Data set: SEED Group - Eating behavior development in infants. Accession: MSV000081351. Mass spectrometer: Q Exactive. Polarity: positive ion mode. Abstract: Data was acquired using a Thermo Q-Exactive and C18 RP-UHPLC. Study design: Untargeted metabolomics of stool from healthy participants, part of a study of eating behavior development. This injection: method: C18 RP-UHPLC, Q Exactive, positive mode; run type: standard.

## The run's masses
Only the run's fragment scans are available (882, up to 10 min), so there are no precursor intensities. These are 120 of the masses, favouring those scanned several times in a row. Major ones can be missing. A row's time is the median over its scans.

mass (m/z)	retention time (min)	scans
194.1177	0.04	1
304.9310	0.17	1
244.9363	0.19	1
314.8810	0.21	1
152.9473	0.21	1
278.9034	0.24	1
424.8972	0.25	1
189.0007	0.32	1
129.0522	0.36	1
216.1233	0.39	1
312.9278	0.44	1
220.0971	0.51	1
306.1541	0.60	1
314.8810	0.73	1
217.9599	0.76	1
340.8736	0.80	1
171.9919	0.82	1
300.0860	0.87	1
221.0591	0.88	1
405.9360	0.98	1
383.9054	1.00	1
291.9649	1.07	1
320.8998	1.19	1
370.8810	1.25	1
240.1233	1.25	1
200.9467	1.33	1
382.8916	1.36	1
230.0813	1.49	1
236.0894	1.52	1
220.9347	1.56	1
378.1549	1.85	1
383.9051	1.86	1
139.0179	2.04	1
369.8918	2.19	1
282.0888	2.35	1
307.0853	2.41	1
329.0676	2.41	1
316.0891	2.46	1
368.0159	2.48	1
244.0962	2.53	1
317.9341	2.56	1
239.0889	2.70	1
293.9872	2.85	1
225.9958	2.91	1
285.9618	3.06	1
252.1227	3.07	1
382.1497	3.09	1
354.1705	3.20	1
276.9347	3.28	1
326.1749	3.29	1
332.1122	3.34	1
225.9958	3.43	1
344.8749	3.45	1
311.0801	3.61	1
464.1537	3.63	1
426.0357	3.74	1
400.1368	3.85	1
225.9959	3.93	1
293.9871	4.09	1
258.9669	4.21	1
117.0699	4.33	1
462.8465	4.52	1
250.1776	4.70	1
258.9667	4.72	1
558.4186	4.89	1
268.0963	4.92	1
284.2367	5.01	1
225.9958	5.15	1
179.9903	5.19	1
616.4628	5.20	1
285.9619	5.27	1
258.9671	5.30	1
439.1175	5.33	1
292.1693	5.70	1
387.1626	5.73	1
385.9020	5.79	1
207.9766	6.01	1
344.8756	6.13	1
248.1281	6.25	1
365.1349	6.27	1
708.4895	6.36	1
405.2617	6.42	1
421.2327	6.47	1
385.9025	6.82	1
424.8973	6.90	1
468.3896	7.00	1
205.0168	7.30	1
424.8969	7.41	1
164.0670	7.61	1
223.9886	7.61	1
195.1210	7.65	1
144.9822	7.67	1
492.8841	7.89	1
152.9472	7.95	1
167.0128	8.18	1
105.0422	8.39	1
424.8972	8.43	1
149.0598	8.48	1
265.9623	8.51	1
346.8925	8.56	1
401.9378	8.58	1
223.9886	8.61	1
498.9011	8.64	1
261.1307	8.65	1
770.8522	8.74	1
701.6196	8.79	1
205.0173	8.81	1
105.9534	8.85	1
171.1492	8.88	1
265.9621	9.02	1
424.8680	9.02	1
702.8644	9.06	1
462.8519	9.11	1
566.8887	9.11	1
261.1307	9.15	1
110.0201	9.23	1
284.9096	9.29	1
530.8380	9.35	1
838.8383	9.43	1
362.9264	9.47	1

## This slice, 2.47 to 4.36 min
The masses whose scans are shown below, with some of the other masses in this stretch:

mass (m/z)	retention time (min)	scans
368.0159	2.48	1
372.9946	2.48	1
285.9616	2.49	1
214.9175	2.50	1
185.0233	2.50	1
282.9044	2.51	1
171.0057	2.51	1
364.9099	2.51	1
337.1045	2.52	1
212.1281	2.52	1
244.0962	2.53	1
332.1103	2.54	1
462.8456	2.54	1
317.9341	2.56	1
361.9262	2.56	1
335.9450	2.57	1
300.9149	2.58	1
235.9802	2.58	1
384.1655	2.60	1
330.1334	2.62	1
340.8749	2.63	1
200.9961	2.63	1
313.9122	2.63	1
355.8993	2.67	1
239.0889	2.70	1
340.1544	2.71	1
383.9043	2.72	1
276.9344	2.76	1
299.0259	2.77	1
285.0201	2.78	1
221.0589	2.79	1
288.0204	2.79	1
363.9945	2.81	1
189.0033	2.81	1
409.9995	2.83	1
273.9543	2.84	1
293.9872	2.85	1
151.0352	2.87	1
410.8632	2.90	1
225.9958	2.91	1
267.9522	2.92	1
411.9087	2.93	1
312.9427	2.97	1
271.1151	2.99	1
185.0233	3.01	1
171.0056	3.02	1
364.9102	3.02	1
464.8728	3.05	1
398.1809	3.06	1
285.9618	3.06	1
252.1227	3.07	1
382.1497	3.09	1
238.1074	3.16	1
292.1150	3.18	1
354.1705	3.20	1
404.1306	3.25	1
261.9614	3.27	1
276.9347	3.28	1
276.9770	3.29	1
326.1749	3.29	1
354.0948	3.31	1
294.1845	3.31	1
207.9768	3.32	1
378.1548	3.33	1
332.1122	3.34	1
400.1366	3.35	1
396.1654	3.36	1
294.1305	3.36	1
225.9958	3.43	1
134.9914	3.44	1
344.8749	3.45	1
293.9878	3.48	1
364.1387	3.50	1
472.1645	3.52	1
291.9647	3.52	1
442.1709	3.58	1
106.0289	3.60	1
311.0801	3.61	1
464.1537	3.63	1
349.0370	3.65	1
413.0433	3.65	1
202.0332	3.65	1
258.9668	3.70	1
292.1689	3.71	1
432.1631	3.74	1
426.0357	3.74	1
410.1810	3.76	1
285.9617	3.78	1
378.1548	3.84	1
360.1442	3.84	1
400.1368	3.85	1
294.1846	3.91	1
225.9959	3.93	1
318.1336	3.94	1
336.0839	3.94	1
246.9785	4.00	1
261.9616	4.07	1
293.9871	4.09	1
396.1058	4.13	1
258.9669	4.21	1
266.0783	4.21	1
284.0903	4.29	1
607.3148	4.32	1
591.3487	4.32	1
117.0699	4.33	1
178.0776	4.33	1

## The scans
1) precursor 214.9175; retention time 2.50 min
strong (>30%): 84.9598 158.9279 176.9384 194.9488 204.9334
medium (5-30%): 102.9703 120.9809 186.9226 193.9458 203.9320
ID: Likely inorganic or metal-containing ion.

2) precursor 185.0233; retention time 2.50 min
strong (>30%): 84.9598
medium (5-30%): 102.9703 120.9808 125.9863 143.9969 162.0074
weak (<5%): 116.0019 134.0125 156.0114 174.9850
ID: Probably not a sample metabolite as such: calcium adduct ion, CaC5H9N2O3+.

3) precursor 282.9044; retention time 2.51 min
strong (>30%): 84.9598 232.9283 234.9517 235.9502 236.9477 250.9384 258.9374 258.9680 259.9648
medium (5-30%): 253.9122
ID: Likely inorganic or metal-containing ion.

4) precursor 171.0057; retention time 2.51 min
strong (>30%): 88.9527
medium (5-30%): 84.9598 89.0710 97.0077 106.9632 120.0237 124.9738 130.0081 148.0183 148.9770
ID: Not annotated.

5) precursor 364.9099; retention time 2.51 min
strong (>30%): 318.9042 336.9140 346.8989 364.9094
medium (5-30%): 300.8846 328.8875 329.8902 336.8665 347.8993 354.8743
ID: Likely inorganic or metal-containing ion.

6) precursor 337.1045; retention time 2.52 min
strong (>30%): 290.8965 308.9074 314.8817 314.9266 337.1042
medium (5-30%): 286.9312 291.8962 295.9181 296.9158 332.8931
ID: Composition C18H18NaO5+; not identified further. Another ion of the same compound would help confirm this. Much of the strong signal is not assigned to this ion.

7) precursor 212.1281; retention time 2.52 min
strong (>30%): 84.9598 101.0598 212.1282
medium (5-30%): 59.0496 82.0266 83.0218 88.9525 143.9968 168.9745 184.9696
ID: Likely formula C11H17NO3 ([M+H]+, ion C11H18NO3+).

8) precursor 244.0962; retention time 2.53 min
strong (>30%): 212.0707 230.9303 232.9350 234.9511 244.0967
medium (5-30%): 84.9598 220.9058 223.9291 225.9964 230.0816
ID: Best ion formula, uncertain: C14H14NO3+. Much of the strong signal is not assigned to this ion.

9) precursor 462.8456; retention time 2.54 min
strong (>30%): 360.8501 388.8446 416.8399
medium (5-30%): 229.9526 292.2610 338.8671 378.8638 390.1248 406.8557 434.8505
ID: Likely inorganic or metal-containing ion.

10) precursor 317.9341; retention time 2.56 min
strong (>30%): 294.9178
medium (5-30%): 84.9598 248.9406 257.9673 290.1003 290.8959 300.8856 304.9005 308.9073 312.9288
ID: Likely inorganic or metal-containing ion.

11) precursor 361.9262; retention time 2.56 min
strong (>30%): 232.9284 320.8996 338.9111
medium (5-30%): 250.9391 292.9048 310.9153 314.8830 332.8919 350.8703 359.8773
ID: Likely inorganic or metal-containing ion.

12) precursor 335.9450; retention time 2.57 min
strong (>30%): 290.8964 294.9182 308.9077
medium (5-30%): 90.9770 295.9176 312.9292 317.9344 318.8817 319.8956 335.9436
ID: Likely inorganic or metal-containing ion.

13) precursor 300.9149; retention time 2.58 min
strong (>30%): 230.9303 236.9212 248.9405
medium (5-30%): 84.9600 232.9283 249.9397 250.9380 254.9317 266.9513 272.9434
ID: Likely inorganic or metal-containing ion.

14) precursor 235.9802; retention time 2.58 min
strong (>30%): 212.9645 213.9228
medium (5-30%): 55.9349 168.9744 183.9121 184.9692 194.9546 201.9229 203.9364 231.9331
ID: Likely inorganic or metal-containing ion.

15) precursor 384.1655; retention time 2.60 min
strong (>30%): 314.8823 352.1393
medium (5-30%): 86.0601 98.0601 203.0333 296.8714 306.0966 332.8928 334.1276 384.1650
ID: Likely formula C18H25NO8 ([M+H]+, ion C18H26NO8+).
Assigned peaks: 86.0601: C4H8NO+; 98.0601: C5H8NO+; 203.0333: C11H7O4+; 306.0966: C15H16NO6+; 334.1276: C17H20NO6+; 352.1393: C17H22NO7+ loss of CH4O; 384.1650: precursor

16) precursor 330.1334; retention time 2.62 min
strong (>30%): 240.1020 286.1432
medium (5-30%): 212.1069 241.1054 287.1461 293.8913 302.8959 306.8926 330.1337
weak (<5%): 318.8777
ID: Composition C18H20NO5+; not identified further. This scan alone may not settle the call.
Assigned peaks: 212.1069: C14H14NO+ loss of C4H6O4; 240.1020: C15H14NO2+ loss of C3H6O3; 286.1432: C17H20NO3+ loss of CO2; 330.1337: precursor

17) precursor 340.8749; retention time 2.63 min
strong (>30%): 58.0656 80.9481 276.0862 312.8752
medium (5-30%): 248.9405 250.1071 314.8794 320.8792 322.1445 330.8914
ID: Likely inorganic or metal-containing ion. This scan alone may not settle the call.

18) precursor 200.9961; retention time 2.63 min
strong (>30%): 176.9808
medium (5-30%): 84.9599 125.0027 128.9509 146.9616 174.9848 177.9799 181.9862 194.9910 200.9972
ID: Likely inorganic or metal-containing ion.

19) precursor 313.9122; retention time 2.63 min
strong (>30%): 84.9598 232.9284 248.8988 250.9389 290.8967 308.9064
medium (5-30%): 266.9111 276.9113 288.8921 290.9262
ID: Likely inorganic or metal-containing ion.

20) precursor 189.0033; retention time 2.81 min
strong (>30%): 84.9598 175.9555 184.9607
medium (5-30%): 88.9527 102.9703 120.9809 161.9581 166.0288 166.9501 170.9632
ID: Likely inorganic or metal-containing ion.

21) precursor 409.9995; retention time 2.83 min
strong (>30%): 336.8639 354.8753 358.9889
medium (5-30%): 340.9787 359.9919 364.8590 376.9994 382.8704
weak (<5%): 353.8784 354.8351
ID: Likely inorganic or metal-containing ion.

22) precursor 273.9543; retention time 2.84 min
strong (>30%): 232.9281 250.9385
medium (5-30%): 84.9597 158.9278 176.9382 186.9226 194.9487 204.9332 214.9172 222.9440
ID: Likely inorganic or metal-containing ion.

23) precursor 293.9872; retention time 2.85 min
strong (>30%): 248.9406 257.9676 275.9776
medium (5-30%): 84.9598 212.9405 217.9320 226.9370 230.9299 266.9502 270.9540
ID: Likely inorganic or metal-containing ion.

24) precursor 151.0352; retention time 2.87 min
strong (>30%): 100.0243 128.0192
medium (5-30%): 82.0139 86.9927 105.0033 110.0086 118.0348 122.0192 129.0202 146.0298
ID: Probably not a sample metabolite as such: magnesium adduct ion, MgC5H7N2O2+.

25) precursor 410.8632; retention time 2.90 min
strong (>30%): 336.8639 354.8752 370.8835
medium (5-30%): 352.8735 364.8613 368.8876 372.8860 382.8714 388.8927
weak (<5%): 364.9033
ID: Likely inorganic or metal-containing ion.

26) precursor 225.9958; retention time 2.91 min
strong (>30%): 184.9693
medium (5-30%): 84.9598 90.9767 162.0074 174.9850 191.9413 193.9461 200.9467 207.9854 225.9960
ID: Likely inorganic or metal-containing ion.

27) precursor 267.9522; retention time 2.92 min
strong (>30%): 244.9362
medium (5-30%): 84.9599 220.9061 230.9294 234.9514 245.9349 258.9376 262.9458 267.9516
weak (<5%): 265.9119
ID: Likely inorganic or metal-containing ion.

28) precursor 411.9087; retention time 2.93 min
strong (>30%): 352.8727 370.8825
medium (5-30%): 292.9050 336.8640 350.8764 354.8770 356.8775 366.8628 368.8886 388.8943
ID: Likely inorganic or metal-containing ion.

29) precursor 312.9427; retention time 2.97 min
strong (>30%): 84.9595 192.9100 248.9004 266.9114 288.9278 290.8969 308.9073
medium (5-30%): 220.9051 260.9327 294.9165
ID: Likely inorganic or metal-containing ion.

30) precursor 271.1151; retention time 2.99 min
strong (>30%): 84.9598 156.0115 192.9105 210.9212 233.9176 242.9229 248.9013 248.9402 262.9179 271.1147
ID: Likely inorganic or metal-containing ion.

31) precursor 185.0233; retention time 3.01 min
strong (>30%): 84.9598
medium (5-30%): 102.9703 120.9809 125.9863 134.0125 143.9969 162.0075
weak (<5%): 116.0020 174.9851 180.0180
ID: Probably not a sample metabolite as such: calcium adduct ion, CaC5H9N2O3+.

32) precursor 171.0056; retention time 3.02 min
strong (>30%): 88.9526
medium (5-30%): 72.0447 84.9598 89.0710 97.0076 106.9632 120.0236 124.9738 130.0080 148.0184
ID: No confident match or formula.

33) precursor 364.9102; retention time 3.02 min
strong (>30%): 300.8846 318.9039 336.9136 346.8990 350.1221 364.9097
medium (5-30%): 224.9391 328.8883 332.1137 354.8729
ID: Likely inorganic or metal-containing ion.

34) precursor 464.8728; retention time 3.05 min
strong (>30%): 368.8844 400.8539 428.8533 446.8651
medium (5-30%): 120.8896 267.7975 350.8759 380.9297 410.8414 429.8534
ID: Likely inorganic or metal-containing ion.

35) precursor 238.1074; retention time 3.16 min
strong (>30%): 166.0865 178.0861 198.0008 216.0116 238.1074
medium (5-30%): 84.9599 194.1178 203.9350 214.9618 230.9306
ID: Best ion formula, uncertain: C12H16NO4+. The call may need more than this one scan.

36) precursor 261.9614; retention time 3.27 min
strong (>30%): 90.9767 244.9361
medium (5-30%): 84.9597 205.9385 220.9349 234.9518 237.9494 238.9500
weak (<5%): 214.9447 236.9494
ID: Likely inorganic or metal-containing ion.

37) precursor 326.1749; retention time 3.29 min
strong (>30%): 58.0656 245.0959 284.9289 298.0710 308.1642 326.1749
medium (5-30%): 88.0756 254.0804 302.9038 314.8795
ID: Composition C20H24NO3+; not identified further.

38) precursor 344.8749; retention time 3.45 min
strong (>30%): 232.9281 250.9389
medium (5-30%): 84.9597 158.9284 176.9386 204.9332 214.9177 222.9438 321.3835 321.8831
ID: Likely inorganic or metal-containing ion.

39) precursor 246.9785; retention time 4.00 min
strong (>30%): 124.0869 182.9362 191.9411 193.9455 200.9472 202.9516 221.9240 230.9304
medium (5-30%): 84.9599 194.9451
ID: Likely inorganic or metal-containing ion.

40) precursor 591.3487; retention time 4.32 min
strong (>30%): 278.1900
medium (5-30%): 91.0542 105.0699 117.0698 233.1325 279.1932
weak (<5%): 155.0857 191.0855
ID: Best ion formula, uncertain: C31H52NaO9+. Another ion of the same compound would help confirm this.

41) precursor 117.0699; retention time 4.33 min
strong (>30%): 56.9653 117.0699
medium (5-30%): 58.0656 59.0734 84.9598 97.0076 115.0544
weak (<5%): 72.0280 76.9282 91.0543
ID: Composition C9H9+; not identified further.

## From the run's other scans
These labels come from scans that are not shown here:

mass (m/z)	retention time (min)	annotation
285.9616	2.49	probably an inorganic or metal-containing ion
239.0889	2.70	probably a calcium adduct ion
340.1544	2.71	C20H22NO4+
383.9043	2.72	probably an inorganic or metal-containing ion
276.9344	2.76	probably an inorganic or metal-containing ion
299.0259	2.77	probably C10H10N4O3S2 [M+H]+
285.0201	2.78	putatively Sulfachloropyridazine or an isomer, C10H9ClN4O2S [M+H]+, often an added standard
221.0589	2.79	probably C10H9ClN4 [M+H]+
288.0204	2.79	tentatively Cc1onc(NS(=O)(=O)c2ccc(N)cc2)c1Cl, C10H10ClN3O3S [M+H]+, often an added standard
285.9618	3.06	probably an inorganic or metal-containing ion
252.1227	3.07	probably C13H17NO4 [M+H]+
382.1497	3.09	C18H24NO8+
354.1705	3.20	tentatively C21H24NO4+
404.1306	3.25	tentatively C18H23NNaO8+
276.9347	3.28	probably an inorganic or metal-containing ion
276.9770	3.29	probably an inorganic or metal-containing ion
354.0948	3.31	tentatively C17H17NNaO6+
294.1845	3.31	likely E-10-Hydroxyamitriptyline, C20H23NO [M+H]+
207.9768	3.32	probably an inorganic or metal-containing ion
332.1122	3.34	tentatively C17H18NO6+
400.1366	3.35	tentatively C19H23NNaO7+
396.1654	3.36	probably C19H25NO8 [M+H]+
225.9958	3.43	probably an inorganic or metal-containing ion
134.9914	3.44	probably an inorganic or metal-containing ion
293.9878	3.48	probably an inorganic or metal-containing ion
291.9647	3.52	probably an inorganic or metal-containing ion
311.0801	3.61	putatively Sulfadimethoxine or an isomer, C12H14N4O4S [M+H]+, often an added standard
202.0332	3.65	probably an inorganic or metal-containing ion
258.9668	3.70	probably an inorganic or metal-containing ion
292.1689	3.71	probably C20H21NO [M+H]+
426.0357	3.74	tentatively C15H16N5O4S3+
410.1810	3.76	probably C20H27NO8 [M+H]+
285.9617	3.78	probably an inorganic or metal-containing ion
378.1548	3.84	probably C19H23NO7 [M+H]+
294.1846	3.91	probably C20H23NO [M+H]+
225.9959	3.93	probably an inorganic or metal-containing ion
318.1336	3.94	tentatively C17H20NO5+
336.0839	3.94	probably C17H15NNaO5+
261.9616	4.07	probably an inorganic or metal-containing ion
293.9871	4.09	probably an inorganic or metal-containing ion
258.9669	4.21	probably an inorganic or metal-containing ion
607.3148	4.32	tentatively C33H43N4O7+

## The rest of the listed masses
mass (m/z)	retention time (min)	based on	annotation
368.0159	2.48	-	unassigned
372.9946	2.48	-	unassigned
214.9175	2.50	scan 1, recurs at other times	probably an inorganic or metal-containing ion (perhaps background, or a peak's tail)
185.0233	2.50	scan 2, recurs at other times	probably a calcium adduct ion (perhaps background, or a peak's tail)
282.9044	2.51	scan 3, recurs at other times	probably an inorganic or metal-containing ion (perhaps background, or a peak's tail)
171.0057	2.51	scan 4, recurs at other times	unassigned (perhaps background, or a peak's tail)
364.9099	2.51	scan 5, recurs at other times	probably an inorganic or metal-containing ion (perhaps background, or a peak's tail)
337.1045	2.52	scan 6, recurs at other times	probably C18H18NaO5+ (the spectrum may be mixed) (perhaps background, or a peak's tail)
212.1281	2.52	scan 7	probably C11H17NO3 [M+H]+
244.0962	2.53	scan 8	tentatively C14H14NO3+ (the spectrum may be mixed)
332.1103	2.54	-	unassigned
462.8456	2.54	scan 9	probably an inorganic or metal-containing ion
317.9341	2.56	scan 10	probably an inorganic or metal-containing ion
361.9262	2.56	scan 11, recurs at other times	probably an inorganic or metal-containing ion (perhaps background, or a peak's tail)
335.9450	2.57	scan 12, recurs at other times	probably an inorganic or metal-containing ion (perhaps background, or a peak's tail)
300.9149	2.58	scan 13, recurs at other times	probably an inorganic or metal-containing ion (perhaps background, or a peak's tail)
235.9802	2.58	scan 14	probably an inorganic or metal-containing ion
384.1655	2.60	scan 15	probably C18H25NO8 [M+H]+
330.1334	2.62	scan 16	probably C18H20NO5+
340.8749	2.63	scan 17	probably an inorganic or metal-containing ion
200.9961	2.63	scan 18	probably an inorganic or metal-containing ion
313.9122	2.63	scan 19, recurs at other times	probably an inorganic or metal-containing ion (perhaps background, or a peak's tail)
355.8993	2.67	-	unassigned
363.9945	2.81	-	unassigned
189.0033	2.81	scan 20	probably an inorganic or metal-containing ion
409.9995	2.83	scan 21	probably an inorganic or metal-containing ion
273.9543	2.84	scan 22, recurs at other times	probably an inorganic or metal-containing ion (perhaps background, or a peak's tail)
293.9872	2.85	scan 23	probably an inorganic or metal-containing ion
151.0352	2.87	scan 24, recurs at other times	probably a magnesium adduct ion (perhaps background, or a peak's tail)
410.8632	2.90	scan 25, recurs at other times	probably an inorganic or metal-containing ion (perhaps background, or a peak's tail)
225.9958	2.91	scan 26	probably an inorganic or metal-containing ion
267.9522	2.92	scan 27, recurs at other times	probably an inorganic or metal-containing ion (perhaps background, or a peak's tail)
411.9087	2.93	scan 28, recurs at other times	probably an inorganic or metal-containing ion (perhaps background, or a peak's tail)
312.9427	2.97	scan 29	probably an inorganic or metal-containing ion
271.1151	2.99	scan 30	probably an inorganic or metal-containing ion
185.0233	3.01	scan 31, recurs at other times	probably a calcium adduct ion (perhaps background, or a peak's tail)
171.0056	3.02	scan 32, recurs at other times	unassigned (perhaps background, or a peak's tail)
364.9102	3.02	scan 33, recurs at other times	probably an inorganic or metal-containing ion (perhaps background, or a peak's tail)
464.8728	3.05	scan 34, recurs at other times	probably an inorganic or metal-containing ion (perhaps background, or a peak's tail)
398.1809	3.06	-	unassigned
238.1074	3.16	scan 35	tentatively C12H16NO4+
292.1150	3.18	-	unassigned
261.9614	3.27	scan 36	probably an inorganic or metal-containing ion
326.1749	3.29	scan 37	probably C20H24NO3+
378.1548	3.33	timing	probably [M+H-H2O]+ of the molecule that gives 396.1654 (C19H25NO8)
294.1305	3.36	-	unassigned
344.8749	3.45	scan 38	probably an inorganic or metal-containing ion
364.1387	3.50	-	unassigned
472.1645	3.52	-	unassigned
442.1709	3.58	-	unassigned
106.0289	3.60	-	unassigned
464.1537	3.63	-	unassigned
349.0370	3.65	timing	probably [M+K]+ of the molecule that gives 311.0801 (putatively Sulfadimethoxine or an isomer), often an added standard
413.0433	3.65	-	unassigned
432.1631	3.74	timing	probably [M+Na]+ of the molecule that gives 410.1810 (C20H27NO8)
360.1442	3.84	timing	probably [M+H-H2O]+ of the molecule that gives 378.1548 (C19H23NO7)
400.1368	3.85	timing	probably [M+Na]+ of the molecule that gives 378.1548 (C19H23NO7)
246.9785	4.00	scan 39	probably an inorganic or metal-containing ion
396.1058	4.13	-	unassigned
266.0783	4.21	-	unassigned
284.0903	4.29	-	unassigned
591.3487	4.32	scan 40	tentatively C31H52NaO9+
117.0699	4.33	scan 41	probably C9H9+
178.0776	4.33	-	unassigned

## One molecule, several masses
- At 3.36 min, 2 masses probably come from one molecule, C19H25NO8: 396.1654 [M+H]+ and 378.1548 [M+H-H2O]+.
- At 3.61 min, 2 masses probably come from one molecule, putatively Sulfadimethoxine or an isomer (C12H14N4O4S), often an added standard: 311.0801 [M+H]+ and 349.0370 [M+K]+.
- At 3.76 min, 2 masses probably come from one molecule, C20H27NO8: 410.1810 [M+H]+ and 432.1631 [M+Na]+.
- At 3.84 min, 3 masses probably come from one molecule, C19H23NO7: 378.1548 [M+H]+, 400.1368 [M+Na]+ and 360.1442 [M+H-H2O]+.